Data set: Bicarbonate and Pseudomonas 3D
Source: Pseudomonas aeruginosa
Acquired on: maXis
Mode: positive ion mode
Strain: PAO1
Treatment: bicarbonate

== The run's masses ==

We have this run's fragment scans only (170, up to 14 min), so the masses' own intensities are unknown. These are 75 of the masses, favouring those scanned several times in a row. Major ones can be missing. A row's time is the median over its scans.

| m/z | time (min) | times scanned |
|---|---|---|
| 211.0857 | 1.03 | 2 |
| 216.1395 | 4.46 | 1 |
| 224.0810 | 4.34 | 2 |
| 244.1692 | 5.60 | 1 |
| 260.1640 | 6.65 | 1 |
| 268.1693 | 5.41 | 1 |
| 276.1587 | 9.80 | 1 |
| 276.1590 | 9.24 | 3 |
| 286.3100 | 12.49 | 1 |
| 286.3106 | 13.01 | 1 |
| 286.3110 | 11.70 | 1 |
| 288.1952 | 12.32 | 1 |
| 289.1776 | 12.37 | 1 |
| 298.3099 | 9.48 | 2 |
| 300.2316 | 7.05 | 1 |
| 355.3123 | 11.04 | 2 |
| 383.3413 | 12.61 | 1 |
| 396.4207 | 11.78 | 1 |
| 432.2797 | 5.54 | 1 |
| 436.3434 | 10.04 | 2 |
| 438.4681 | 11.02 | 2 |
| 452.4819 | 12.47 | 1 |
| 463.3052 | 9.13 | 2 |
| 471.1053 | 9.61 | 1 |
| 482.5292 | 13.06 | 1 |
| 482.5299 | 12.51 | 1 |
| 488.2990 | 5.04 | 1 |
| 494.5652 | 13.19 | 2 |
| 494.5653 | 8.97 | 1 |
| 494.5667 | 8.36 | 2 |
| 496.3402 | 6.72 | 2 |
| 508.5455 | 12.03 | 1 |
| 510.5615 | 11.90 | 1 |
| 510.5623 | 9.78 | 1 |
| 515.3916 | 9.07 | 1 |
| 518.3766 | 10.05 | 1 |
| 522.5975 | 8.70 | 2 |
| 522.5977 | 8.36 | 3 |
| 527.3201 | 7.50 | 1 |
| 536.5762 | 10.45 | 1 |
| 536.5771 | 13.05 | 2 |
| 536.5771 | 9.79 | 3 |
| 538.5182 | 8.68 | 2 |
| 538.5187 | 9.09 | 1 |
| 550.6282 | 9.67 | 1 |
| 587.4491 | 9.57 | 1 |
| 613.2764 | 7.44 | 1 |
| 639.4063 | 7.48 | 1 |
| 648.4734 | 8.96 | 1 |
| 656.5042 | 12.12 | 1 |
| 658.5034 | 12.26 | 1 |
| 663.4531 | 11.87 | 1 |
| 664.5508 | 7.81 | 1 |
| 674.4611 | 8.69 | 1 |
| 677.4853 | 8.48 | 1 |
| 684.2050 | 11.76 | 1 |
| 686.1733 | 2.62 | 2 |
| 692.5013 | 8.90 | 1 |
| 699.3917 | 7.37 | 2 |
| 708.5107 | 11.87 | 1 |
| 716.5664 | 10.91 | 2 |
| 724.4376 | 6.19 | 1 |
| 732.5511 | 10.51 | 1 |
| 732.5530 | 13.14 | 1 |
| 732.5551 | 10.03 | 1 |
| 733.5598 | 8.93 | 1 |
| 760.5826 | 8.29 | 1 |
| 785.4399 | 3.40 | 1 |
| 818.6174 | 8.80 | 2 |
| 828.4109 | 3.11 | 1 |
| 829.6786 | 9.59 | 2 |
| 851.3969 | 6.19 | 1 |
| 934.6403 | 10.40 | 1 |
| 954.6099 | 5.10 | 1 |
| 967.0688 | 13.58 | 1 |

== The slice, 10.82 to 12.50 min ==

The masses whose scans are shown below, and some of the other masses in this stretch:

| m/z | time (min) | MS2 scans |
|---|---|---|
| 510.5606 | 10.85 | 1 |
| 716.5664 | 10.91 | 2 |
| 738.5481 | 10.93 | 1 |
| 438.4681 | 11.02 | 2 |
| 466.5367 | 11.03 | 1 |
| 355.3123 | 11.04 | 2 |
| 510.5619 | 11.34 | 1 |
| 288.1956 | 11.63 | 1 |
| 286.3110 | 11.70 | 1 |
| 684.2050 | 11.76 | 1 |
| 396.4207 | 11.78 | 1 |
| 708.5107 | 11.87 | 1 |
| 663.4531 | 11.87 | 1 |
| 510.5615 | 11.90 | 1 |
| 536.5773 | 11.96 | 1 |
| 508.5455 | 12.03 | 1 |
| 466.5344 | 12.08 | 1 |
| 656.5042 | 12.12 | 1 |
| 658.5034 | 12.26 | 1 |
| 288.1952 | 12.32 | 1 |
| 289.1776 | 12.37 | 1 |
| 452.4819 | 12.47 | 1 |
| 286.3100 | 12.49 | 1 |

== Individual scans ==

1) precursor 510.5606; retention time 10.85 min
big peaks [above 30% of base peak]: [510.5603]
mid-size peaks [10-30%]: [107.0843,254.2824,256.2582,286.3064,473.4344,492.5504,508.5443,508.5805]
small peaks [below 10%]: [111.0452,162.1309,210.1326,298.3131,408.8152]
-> Tentative composition C34H72NO+. A better scan would help confirm this.

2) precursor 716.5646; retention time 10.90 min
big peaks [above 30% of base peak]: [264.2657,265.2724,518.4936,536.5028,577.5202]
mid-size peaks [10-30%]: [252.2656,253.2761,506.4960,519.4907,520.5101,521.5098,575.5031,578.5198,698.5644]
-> Tentative composition C40H78NO9+. Confidence 0.84.
Peaks:
  506.4960 = C33H64NO2+
  518.4936 = C34H64NO2+ (C6H14O7 lost)
  519.4907 = C38H63+
  520.5101 = C34H66NO2+ (C6H12O7 lost)
  521.5098 = C38H65+
  536.5028 = C34H66NO3+ (C6H12O6 lost)
  575.5031 = C37H67O4+
  577.5202 = C37H69O4+ (C3H9NO5 lost)

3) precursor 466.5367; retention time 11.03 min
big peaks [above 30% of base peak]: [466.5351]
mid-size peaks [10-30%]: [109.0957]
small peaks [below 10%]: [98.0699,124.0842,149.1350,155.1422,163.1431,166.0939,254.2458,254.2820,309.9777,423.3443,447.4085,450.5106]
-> Tentative composition C32H68N+. A better scan would help confirm this.

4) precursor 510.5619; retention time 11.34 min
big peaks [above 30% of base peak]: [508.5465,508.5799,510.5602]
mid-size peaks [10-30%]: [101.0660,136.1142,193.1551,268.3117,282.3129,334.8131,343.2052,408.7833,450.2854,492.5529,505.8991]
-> Tentative composition C34H72NO+. A better scan would help confirm this.

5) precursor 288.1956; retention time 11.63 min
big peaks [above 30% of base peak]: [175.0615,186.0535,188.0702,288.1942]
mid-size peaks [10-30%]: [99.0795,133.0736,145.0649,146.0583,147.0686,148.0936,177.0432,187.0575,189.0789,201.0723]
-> Ion formula C18H26NO2+; adduct and structure open.

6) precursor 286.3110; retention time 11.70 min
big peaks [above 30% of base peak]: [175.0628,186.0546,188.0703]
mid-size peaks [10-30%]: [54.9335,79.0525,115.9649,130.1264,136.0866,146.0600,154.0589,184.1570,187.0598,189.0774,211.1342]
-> Tentative composition C18H40NO+. Some main peaks are unassigned, so the spectrum may be mixed.

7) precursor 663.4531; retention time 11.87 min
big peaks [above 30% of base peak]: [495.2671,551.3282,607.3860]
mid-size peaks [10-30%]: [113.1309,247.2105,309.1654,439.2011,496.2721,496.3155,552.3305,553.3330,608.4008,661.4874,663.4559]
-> [M+H]+ of C42H63O4P; best candidate, uncertain: Tris(2,4-di-tert-butylphenyl)phosphate, CC(C)(C)c1ccc(OP(=O)(Oc2ccc(C(C)(C)C)cc2C(C)(C)C)Oc2ccc(C(C)(C)C)cc2C(C)(C)C)c(C(C)(C)C)c1.

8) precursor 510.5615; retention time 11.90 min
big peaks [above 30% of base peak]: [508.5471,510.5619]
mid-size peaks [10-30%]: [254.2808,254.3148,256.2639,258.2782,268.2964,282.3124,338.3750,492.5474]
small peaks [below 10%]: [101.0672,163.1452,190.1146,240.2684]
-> Tentative composition C34H72NO+.

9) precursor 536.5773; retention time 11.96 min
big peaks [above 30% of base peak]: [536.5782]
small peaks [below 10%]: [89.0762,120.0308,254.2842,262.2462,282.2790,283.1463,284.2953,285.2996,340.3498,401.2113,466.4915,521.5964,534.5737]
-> Tentative composition C36H74NO+.

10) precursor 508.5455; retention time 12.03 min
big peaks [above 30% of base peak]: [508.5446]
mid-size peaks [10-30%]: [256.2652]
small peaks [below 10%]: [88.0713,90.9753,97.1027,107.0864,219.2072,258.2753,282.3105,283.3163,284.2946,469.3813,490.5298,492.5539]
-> Tentative composition C34H70NO+.

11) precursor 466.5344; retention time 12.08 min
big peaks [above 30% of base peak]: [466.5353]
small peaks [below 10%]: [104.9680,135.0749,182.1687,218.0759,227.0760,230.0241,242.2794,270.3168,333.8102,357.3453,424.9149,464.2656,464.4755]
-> Tentative composition C32H68N+.

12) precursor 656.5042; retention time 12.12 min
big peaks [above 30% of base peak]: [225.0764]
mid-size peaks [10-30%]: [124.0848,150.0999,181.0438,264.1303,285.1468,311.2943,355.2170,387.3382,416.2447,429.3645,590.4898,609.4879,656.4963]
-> Likely formula C37H66O8 ([M+NH4]+, ion C37H70NO8+). A better scan would help confirm this. Confidence 0.72.
Peaks:
  225.0764 = C11H13O5+
  285.1468 = C18H21O3+
  311.2943 = C20H39O2+

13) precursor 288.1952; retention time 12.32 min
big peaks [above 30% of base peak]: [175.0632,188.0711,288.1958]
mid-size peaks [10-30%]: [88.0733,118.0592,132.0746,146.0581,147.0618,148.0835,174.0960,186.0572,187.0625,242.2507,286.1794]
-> Ion formula C18H26NO2+; adduct and structure open.

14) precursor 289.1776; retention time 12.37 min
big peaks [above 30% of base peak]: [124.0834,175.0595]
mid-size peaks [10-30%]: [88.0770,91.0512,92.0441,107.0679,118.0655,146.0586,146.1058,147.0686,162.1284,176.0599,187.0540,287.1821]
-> Tentative composition C18H25O3+. The call may need more than this one scan. Some main peaks are unassigned, so the spectrum may be mixed.

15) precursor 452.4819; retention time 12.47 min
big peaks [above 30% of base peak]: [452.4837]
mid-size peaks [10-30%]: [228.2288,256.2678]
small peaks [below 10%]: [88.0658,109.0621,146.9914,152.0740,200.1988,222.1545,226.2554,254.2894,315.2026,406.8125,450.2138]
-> Tentative composition C30H62NO+. A better scan would help confirm this.

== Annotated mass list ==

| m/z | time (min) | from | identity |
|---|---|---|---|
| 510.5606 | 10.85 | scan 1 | tentatively C34H72NO+ |
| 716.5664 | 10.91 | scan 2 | tentatively C40H78NO9+ |
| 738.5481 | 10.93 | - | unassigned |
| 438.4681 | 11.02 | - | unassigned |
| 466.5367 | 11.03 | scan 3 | tentatively C32H68N+ |
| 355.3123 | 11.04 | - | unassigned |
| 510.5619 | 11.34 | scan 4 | tentatively C34H72NO+ |
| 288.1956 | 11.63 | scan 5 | probably C18H26NO2+ |
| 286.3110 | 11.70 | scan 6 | tentatively C18H40NO+ (the spectrum may be mixed) |
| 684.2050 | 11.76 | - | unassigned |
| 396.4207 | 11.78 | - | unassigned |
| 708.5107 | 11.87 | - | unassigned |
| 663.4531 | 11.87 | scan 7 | tentatively Tris(2,4-di-tert-butylphenyl)phosphate, C42H63O4P [M+H]+, usually a lab contaminant |
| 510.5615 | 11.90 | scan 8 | tentatively C34H72NO+ |
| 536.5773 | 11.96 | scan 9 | tentatively C36H74NO+ |
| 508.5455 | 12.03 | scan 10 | tentatively C34H70NO+ |
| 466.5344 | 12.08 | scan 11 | tentatively C32H68N+ |
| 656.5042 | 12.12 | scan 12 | probably C37H66O8 [M+NH4]+ |
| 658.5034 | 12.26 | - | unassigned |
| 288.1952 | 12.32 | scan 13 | probably C18H26NO2+ |
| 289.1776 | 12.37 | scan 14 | tentatively C18H25O3+ (the spectrum may be mixed) |
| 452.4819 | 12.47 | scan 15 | tentatively C30H62NO+ |
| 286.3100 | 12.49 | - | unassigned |